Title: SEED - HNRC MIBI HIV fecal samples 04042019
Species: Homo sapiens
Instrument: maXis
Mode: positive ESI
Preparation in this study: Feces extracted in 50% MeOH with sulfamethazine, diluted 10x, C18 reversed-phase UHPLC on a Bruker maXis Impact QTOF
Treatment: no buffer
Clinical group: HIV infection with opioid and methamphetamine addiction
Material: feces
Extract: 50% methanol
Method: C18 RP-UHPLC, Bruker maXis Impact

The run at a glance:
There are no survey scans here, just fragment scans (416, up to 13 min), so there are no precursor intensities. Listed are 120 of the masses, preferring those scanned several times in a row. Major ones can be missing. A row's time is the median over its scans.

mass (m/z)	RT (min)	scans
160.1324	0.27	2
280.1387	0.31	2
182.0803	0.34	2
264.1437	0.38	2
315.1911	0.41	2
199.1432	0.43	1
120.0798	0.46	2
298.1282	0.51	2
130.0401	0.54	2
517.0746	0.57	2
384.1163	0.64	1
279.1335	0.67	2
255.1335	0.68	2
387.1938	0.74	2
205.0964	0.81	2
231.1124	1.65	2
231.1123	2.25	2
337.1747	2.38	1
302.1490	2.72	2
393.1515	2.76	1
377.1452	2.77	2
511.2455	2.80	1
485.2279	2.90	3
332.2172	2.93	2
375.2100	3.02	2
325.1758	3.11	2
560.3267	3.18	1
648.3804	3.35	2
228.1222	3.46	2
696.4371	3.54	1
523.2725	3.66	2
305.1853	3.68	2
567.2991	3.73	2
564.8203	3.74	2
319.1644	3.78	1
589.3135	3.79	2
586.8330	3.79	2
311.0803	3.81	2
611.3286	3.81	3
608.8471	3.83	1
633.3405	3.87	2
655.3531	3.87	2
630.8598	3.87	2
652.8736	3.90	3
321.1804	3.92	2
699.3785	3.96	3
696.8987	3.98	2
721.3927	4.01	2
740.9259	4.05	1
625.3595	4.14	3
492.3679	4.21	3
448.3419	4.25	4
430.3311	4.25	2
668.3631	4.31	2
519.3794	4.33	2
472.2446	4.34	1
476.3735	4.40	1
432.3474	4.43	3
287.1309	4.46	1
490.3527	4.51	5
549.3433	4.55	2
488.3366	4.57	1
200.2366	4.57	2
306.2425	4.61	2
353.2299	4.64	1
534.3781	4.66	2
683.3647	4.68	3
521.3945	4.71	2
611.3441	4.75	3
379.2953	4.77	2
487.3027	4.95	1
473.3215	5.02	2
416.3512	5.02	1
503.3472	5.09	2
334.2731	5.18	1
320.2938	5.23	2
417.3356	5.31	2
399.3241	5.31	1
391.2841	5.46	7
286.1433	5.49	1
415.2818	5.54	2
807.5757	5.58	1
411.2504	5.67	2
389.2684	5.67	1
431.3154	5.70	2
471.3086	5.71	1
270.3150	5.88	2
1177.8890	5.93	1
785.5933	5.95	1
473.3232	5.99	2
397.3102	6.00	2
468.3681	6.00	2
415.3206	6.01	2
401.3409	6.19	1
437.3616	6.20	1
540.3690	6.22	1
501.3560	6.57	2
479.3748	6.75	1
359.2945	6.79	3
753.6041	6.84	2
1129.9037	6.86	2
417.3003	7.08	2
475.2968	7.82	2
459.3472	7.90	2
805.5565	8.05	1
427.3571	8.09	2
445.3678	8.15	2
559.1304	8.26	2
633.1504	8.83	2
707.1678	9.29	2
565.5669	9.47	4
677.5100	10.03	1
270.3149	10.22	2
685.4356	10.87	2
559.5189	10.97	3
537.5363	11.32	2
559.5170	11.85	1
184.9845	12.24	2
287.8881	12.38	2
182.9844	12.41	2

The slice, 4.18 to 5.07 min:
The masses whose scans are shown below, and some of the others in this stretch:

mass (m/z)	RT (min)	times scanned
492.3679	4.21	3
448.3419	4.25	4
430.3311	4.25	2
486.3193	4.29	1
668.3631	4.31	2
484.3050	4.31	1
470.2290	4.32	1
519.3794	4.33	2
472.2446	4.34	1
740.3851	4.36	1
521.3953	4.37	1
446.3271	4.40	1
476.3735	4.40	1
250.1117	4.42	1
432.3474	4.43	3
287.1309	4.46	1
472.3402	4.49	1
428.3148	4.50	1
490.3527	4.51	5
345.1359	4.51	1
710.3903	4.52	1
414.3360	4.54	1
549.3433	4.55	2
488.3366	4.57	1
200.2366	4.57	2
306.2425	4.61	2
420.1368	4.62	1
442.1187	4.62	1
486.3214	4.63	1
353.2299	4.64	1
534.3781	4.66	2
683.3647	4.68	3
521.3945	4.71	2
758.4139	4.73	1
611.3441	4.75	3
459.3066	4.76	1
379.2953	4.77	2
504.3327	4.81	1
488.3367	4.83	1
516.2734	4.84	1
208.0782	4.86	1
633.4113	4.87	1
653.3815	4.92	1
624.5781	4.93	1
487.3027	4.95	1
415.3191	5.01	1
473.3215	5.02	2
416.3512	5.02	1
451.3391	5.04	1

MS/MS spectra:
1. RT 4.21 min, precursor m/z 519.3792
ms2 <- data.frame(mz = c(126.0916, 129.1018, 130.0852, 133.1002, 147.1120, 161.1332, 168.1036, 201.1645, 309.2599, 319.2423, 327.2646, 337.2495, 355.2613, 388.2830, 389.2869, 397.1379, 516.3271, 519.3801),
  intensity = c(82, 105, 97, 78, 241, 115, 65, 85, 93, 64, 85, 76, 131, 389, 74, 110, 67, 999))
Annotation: Fragments with one fitting formula: 133.1002 C10H13+, 129.1018 C6H13N2O+. No confident formula. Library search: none.

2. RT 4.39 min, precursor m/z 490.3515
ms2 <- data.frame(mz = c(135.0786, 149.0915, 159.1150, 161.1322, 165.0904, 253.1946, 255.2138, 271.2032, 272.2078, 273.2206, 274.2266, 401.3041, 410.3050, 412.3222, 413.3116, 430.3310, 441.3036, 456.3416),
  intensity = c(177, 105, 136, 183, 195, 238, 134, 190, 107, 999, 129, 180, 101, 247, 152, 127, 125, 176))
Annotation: Ion formula probably C29H48NO5+.
Possible structures for C29H47NO5 [M+H]+ (probability):
CC(=O)OC1CC2C3CCC4C(=O)C(O)CCC4(C)C3CCC2(C)C1C(C)C1NCC(C)CC1O 0.07
CC(=O)OC1CC(CO)CNC12OC1CC3C4CCC5CC(O)CCC5(C)C4CCC3(C)C1C2C (in silico) 0.04
none of these 0.89
Peak assignments:
135.0786 = C9H11O+
159.1150 = C12H15+
161.1322 = C12H17+
165.0904 = C10H13O2+
253.1946 = C19H25+
271.2032 = C19H27O+
273.2206 = C19H29O+
401.3041 = C26H41O3+
410.3050 = C27H40NO2+
430.3310 = C27H44NO3+

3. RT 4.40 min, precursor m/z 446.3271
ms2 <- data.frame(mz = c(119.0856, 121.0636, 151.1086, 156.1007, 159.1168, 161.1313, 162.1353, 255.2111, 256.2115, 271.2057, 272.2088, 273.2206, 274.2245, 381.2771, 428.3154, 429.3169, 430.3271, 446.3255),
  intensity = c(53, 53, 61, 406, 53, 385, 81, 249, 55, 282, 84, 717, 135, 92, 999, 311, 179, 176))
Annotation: Composition C27H44NO4+; not identified further.
Peak assignments:
119.0856 = C9H11+
121.0636 = C8H9O+
156.1007 = C8H14NO2+
161.1313 = C12H17+
273.2206 = C19H29O+
381.2771 = C26H37O2+
428.3154 = C27H42NO3+
446.3255 = C27H44NO4+ precursor

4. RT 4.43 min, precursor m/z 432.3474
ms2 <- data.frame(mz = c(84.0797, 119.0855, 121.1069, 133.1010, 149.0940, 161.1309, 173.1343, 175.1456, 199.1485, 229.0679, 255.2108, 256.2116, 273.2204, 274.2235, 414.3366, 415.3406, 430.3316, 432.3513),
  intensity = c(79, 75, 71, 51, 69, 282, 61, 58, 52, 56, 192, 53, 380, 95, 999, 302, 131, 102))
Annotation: Composition C27H46NO3+; not identified further. This scan alone may not settle the call.

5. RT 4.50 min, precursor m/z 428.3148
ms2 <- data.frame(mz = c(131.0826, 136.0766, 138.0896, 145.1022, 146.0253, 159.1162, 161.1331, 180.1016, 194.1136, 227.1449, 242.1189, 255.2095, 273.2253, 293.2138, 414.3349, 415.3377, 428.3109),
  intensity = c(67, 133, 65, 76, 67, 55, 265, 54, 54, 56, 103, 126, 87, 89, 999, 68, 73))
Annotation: Composition C27H42NO3+; not identified further. This scan alone may not settle the call. Much of the strong signal is not assigned to this ion.

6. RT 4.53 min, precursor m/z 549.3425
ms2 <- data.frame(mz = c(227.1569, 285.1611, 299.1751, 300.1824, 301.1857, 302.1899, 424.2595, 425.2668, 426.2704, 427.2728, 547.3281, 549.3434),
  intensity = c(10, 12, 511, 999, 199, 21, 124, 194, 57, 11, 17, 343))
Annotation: Likely formula C32H44N4O4 ([M+H]+, ion C32H45N4O4+). This scan alone may not settle the call.
Peak assignments:
299.1751 = C18H23N2O2+
300.1824 = C18H24N2O2+•
424.2595 = C30H34NO+
425.2668 = C27H37O4+
549.3434 = C32H45N4O4+ precursor

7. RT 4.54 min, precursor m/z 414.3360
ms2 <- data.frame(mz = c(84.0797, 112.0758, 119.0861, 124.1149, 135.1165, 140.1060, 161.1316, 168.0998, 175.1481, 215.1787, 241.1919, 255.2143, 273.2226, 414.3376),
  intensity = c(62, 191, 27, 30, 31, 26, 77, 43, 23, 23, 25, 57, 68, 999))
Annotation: Fragments with one fitting formula: 161.1316 C12H17+, 135.1165 C10H15+, 112.0758 C6H10NO+, 84.0797 C5H10N+. Possible markers: 84.0797 (lysine or pipecolate immonium). No confident formula. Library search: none.

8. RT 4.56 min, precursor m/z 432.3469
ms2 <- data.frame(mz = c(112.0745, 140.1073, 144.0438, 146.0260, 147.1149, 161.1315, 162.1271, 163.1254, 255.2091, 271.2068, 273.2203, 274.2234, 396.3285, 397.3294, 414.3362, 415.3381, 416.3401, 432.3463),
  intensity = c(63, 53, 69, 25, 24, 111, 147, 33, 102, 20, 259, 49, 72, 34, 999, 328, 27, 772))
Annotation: Tentatively CC1CNC2C(C)C3C(CC4C5CCC6CC(O)CCC6(C)C5CCC43C)OC2(O)C1 or a related isomer (C27H45NO3, [M+H]+).
Possible structures for C27H45NO3 [M+H]+ (probability):
CC1CNC2C(C)C3C(CC4C5CCC6CC(O)CCC6(C)C5CCC43C)OC2(O)C1 0.35
CC1CNC2(CC1O)OC1CC3C4CCC5CC(O)CCC5(C)C4CCC3(C)C1C2C 0.06
Peimine, CC1CCC2N(C1)CC1C3CC4C(CC(O)C5CC(O)CCC54C)C3CCC1C2(C)O 0.03
none of these 0.56
Peak assignments:
112.0745 = C6H10NO+
144.0438 = C9H6NO+
161.1315 = C12H17+
162.1271 = C11H16N+
255.2091 = C19H27+
273.2203 = C19H29O+
414.3362 = C27H44NO2+
432.3463 = C27H46NO3+ precursor

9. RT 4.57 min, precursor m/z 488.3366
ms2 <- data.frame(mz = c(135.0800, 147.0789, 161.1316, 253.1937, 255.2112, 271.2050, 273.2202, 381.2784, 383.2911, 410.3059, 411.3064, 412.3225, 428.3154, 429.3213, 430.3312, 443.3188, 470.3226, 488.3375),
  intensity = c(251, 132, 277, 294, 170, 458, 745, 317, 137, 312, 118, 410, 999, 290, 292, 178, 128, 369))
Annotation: Tentatively CC(=O)OC1CCC2(C)C(CCC3C2CCC2(C)C3CC3OC4(OCC(C)CC4=NO)C(C)C32)C1 or a related isomer (C29H45NO5, [M+H]+).
Possible structures for C29H45NO5 [M+H]+ (probability):
CC(=O)OC1CCC2(C)C(CCC3C2CCC2(C)C3CC3OC4(OCC(C)CC4=NO)C(C)C32)C1 0.17
CC(=O)OC1CCC2(C)C(CCC3C2CCC2(C)C3CC3OC4(CC(C)CO4)C(=NO)C(C)C32)C1 0.04
none of these 0.79
Peak assignments:
135.0800 = C9H11O+
147.0789 = C10H11O+
161.1316 = C12H17+
253.1937 = C19H25+
271.2050 = C19H27O+
273.2202 = C19H29O+
381.2784 = C26H37O2+
383.2911 = C26H39O2+
428.3154 = C27H42NO3+
430.3312 = C27H44NO3+
470.3226 = C29H44NO4+
488.3375 = C29H46NO5+ precursor

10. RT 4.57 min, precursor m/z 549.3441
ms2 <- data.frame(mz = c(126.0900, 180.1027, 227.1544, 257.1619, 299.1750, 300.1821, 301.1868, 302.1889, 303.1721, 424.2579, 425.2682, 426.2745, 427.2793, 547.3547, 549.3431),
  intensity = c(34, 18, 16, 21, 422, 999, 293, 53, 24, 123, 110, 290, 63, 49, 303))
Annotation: Likely formula C32H44N4O4 ([M+H]+, ion C32H45N4O4+). This scan alone may not settle the call.
Peak assignments:
299.1750 = C18H23N2O2+
300.1821 = C18H24N2O2+•
549.3431 = C32H45N4O4+ precursor

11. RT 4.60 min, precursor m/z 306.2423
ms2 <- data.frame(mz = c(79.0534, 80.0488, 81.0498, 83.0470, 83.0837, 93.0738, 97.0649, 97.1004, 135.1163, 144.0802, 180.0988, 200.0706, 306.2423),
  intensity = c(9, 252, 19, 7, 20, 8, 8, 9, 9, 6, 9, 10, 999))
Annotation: Composition C19H32NO2+; not identified further.
Peak assignments:
80.0488 = C5H6N+
306.2423 = C19H32NO2+ precursor

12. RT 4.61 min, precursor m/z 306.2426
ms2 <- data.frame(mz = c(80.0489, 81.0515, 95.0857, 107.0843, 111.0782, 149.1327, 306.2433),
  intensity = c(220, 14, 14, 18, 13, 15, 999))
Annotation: Ranked ion formulas (unconfirmed): C19H32NO2+ 0.74. Top candidate: [M+H]+ of C19H31NO2. If C19H32NO2+: peaks explained: 107.0843 C8H11+, 95.0857 C7H11+, 80.0489 C5H6N+. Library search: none.

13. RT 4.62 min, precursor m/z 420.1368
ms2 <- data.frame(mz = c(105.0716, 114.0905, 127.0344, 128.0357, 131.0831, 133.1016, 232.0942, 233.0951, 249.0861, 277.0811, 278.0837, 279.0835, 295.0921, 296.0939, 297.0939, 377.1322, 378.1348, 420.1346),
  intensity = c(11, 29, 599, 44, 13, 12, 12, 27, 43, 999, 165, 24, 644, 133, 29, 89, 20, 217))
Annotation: Best structure, with high confidence: Dolutegravir, CC1CCOC2Cn3cc(C(=O)NCc4ccc(F)cc4F)c(=O)c(O)c3C(=O)N12 (C20H19F2N3O5, [M+H]+).
Possible structures for C20H19F2N3O5 [M+H]+ (probability):
Dolutegravir, CC1CCOC2Cn3cc(C(=O)NCc4ccc(F)cc4F)c(=O)c(O)c3C(=O)N12 0.97
none of these 0.03
Peak assignments:
295.0921 = C19H13F2O+
420.1346 = C20H20F2N3O5+ precursor

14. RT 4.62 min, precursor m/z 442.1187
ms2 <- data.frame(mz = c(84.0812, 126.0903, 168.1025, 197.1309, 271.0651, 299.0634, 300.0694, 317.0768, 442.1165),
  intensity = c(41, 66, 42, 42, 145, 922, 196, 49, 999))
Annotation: Elutes with scan 13, and together they fit one molecule, C20H19F2N3O5, as [M+H]+ there and [M+Na]+ here. Likely Dolutegravir, CC1CCOC2Cn3cc(C(=O)NCc4ccc(F)cc4F)c(=O)c(O)c3C(=O)N12 (C20H19F2N3O5, [M+Na]+).
Possible structures for C20H19F2N3O5 [M+Na]+ (probability):
Dolutegravir, CC1CCOC2Cn3cc(C(=O)NCc4ccc(F)cc4F)c(=O)c(O)c3C(=O)N12 0.86
none of these 0.14
Peak assignments:
84.0812 = C5H10N+
126.0903 = C7H12NO+
442.1165 = C20H19F2N3NaO5+ precursor

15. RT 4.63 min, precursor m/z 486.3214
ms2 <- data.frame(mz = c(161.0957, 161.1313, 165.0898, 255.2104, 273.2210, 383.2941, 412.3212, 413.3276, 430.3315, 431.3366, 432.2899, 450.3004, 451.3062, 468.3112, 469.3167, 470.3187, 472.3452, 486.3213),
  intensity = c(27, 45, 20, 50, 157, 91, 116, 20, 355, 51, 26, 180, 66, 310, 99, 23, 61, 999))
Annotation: Ion formula probably C26H48NO5S+.
Possible structures for C26H47NO5S [M+H]+ (probability):
CC(CCCNCCS(=O)(=O)O)C1CCC2C3CC(O)C4CC(O)CCC4(C)C3CCC12C 0.18
CC(CCCNCCS(=O)(=O)O)C1CCC2C3C(O)CC4CC(O)CCC4(C)C3CCC12C 0.13
CCC1C(O)C2C3CCC(C(C)CCCNS(=O)(=O)O)C3(C)CCC2C2(C)CCC(O)CC12 0.07
CC(CCCNCCS(=O)(=O)O)C1CCC2C3CCC4CC(O)CCC4(C)C3CC(O)C12C (in silico) 0.03
none of these 0.59
Peak assignments:
161.0957 = C11H13O+
161.1313 = C12H17+
165.0898 = C10H13O2+
255.2104 = C19H27+
412.3212 = C24H46NO2S+
430.3315 = C24H48NO3S+
432.2899 = C26H42NO2S+
450.3004 = C26H44NO3S+
468.3112 = C26H46NO4S+
486.3213 = C26H48NO5S+ precursor

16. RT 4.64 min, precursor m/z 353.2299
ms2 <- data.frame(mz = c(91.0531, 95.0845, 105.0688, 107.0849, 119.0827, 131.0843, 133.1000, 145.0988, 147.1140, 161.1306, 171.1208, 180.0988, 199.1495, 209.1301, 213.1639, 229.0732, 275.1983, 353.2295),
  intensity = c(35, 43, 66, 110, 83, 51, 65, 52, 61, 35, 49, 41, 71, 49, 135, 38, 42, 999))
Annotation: Ion formula probably C18H34NaO5+. This scan alone may not settle the call.
Peak assignments:
91.0531 = C7H7+
95.0845 = C7H11+
105.0688 = C8H9+
107.0849 = C8H11+
131.0843 = C10H11+
133.1000 = C10H13+
161.1306 = C12H17+
275.1983 = C18H27O2+
353.2295 = C18H34NaO5+ precursor

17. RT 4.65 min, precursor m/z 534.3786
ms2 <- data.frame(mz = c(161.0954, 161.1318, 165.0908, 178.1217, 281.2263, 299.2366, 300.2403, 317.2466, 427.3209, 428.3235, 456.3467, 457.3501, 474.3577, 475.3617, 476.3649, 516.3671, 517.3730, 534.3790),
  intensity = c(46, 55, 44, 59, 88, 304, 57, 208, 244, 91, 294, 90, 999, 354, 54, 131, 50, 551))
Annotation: Likely formula C31H51NO6 ([M+H]+, ion C31H52NO6+).
Peak assignments:
161.0954 = C11H13O+
161.1318 = C12H17+
165.0908 = C10H13O2+
178.1217 = C11H16NO+
281.2263 = C21H29+
299.2366 = C21H31O+
317.2466 = C21H33O2+
456.3467 = C29H46NO3+
516.3671 = C31H50NO5+
534.3790 = C31H52NO6+ precursor

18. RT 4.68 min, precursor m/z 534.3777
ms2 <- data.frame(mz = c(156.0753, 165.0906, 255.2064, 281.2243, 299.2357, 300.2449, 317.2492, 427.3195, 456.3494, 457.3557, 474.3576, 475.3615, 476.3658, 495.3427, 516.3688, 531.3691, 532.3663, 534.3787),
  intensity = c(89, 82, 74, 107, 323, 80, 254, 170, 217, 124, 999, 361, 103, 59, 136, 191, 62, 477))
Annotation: Fragments with one fitting formula: 156.0753 C6H10N3O2+. No confident formula. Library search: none.

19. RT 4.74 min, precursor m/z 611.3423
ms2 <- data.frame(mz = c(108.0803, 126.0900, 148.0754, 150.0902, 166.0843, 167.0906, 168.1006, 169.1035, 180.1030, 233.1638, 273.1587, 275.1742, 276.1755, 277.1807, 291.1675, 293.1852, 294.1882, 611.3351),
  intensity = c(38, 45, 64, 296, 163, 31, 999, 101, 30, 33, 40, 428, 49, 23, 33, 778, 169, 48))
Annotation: Ion formula probably C33H47N4O7+. This scan alone may not settle the call.
Peak assignments:
126.0900 = C7H12NO+
148.0754 = C9H10NO+
150.0902 = C9H12NO+
166.0843 = C9H12NO2+
168.1006 = C9H14NO2+
273.1587 = C16H21N2O2+
275.1742 = C16H23N2O2+
293.1852 = C16H25N2O3+
611.3351 = C33H47N4O7+ precursor

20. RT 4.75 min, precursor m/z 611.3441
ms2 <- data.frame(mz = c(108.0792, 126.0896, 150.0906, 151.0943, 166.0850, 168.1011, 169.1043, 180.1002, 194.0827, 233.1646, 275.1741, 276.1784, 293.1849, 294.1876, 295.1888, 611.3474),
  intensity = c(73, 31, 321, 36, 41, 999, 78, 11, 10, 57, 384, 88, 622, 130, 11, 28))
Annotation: Ion formula probably C33H47N4O7+. Class: Tetrapyrroles and derivatives.
Peak assignments:
108.0792 = C7H10N+
150.0906 = C9H12NO+
166.0850 = C9H12NO2+
168.1011 = C9H14NO2+
233.1646 = C14H21N2O+
275.1741 = C16H23N2O2+
293.1849 = C16H25N2O3+

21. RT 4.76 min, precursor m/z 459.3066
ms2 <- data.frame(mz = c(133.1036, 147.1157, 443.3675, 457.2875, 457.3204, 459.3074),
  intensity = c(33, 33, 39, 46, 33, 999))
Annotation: Composition C26H44NaO5+; not identified further. Another ion of the same compound would help confirm this.

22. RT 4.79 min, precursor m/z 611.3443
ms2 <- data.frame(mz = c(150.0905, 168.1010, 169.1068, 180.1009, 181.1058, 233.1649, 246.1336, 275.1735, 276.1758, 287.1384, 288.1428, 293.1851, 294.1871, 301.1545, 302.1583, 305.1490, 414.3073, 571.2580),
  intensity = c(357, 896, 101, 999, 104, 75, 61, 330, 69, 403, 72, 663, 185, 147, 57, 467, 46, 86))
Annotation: Likely formula C33H46N4O7 ([M+H]+, ion C33H47N4O7+). This scan alone may not settle the call.
Peak assignments:
150.0905 = C9H12NO+
168.1010 = C9H14NO2+
180.1009 = C10H14NO2+
275.1735 = C16H23N2O2+
287.1384 = C16H19N2O3+
293.1851 = C16H25N2O3+
305.1490 = C16H21N2O4+
414.3073 = C25H40N3O2+

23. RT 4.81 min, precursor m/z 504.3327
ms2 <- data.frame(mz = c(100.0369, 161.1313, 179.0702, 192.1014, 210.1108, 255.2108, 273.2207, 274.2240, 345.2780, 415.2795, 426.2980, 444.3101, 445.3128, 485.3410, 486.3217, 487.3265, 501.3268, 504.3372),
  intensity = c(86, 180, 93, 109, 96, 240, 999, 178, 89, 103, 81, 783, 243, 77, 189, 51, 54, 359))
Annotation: Likely formula C29H45NO6 ([M+H]+, ion C29H46NO6+).
Possible structures for C29H45NO6 [M+H]+ (probability):
CC(=O)OC1CC(C(=O)O)CNC12OC1CC3C4CCC5CC(O)CCC5(C)C4CCC3(C)C1C2C (in silico) 0.11
none of these 0.89
Peak assignments:
161.1313 = C12H17+
179.0702 = C10H11O3+
192.1014 = C11H14NO2+
210.1108 = C11H16NO3+
273.2207 = C19H29O+
345.2780 = C23H37O2+
415.2795 = C26H39O4+
426.2980 = C27H40NO3+
444.3101 = C27H42NO4+

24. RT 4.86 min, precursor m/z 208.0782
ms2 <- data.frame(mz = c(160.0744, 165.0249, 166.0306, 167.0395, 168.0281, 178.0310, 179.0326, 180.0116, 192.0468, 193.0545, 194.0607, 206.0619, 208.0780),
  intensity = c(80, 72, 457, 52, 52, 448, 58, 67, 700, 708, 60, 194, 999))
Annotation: Likely formula C11H13NOS ([M+H]+, ion C11H14NOS+).
Peak assignments:
160.0744 = C10H10NO+
166.0306 = C8H8NOS+
178.0310 = C9H8NOS+
192.0468 = C10H10NOS+
193.0545 = C10H11NOS+•
208.0780 = C11H14NOS+ precursor

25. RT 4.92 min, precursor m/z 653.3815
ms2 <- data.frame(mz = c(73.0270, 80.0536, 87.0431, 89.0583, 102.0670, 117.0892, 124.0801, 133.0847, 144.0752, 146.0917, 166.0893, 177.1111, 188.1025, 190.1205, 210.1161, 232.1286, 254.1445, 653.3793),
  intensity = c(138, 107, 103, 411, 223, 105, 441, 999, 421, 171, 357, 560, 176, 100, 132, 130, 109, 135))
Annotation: Fragments with one fitting formula: 144.0752 C5H10N3O2+, 89.0583 C4H9O2+, 87.0431 C4H7O2+, 73.0270 C3H5O2+. Possible markers: 89.0583 (polyethylene glycol unit). No confident formula. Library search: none.

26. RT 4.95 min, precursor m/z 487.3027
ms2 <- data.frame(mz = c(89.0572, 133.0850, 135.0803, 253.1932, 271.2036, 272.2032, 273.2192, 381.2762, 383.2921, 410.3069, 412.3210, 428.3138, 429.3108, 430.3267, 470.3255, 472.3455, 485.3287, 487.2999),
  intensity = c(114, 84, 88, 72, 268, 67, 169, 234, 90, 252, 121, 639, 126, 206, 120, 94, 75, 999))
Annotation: Fragments with one fitting formula: 135.0803 C9H11O+. No confident formula. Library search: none.

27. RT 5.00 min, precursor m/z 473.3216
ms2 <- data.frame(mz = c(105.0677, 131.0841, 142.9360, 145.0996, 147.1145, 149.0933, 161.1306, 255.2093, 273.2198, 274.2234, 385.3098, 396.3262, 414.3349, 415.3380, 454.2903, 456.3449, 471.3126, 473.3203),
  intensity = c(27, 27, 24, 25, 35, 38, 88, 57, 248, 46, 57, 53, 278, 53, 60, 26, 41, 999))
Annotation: Ion formula probably C27H46NaO5+. Another ion of the same compound would help confirm this.

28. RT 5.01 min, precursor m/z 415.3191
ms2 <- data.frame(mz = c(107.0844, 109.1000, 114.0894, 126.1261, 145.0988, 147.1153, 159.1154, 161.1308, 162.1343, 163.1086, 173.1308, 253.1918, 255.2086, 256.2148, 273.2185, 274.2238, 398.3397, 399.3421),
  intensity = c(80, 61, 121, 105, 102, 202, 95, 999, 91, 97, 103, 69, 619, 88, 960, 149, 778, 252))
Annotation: Likely formula C27H42O3 ([M+H]+, ion C27H43O3+).
Possible structures for C27H42O3 [M+H]+ (probability):
CC1COC23OC4CC5C6CCC7CC(O)CCC7(C)C6CCC5(C)C4C2(C)C3C1 0.07
CC1C=CC2(OC1)OC1CC3C4CCC5CC(O)CCC5(C)C4CCC3(C)C1C2C (in silico) 0.05
none of these 0.88
Peak assignments:
107.0844 = C8H11+
109.1000 = C8H13+
147.1153 = C11H15+
159.1154 = C12H15+
161.1308 = C12H17+
173.1308 = C13H17+
253.1918 = C19H25+
255.2086 = C19H27+
273.2185 = C19H29O+

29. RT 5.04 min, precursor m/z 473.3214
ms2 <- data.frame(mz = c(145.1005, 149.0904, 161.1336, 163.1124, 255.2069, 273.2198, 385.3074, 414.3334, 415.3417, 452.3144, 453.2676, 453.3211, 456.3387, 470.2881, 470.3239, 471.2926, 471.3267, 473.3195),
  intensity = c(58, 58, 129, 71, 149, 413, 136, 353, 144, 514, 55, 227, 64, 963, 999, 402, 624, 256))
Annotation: Ion formula probably C27H46NaO5+. Another ion of the same compound would help confirm this. Much of the strong signal is not assigned to this ion.

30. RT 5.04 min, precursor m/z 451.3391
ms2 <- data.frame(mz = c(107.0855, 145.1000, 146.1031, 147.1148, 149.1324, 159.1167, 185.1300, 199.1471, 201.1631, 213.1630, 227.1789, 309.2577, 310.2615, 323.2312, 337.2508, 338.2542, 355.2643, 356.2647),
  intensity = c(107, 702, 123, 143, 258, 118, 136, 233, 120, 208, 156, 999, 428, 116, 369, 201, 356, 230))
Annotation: Ion formula probably C27H47O5+. This scan alone may not settle the call.
Peak assignments:
107.0855 = C8H11+
145.1000 = C11H13+
147.1148 = C11H15+
149.1324 = C11H17+
159.1167 = C12H15+
185.1300 = C14H17+
199.1471 = C15H19+
201.1631 = C15H21+
213.1630 = C16H21+
227.1789 = C17H23+
337.2508 = C24H33O+

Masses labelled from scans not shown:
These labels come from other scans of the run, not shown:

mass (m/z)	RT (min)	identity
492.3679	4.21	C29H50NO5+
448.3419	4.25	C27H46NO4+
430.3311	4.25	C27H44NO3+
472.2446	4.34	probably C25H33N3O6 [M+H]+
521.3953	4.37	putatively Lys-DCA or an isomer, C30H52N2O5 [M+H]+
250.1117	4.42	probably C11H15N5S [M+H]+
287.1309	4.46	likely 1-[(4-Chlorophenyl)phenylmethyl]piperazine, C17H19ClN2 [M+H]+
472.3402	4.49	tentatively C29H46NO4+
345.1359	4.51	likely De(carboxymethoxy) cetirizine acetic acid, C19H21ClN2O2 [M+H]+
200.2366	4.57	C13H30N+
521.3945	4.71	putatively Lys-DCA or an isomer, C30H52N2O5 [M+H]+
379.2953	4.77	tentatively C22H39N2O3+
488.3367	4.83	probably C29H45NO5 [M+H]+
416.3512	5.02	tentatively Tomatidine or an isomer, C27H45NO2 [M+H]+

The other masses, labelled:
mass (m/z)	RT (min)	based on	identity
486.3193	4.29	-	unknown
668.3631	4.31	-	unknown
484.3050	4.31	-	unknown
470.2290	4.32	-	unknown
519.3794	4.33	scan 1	unknown
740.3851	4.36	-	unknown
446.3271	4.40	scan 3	C27H44NO4+
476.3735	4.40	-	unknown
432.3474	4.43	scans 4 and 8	tentatively CC1CNC2C(C)C3C(CC4C5CCC6CC(O)CCC6(C)C5CCC43C)OC2(O)C1 or an isomer, C27H45NO3 [M+H]+
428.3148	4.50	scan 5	probably C27H42NO3+ (the spectrum may be mixed)
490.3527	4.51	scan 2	tentatively C29H48NO5+
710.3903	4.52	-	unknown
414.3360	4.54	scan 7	unknown
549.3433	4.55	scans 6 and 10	probably C32H44N4O4 [M+H]+
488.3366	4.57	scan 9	tentatively CC(=O)OC1CCC2(C)C(CCC3C2CCC2(C)C3CC3OC4(OCC(C)CC4=NO)C(C)C32)C1 or an isomer, C29H45NO5 [M+H]+
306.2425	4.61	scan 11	C19H32NO2+
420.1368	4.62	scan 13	Dolutegravir, C20H19F2N3O5 [M+H]+
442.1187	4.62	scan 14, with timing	probably [M+Na]+ of the molecule that gives 420.1368 (Dolutegravir)
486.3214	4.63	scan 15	tentatively C26H48NO5S+
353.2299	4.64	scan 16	tentatively C18H34NaO5+
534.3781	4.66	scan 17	probably C31H51NO6 [M+H]+
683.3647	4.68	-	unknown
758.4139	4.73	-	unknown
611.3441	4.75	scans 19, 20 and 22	probably C33H46N4O7 [M+H]+
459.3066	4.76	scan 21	probably C26H44NaO5+
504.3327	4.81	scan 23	probably C29H45NO6 [M+H]+
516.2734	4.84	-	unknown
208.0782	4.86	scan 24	probably C11H13NOS [M+H]+
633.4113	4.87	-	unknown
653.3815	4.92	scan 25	unknown
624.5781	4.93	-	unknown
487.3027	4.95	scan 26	unknown
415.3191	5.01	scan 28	probably C27H42O3 [M+H]+
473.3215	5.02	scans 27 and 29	tentatively C27H46NaO5+
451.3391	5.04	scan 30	tentatively C27H47O5+

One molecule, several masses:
- At 4.62 min, 2 masses probably come from one molecule, Dolutegravir (C20H19F2N3O5): 420.1368 [M+H]+ and 442.1187 [M+Na]+.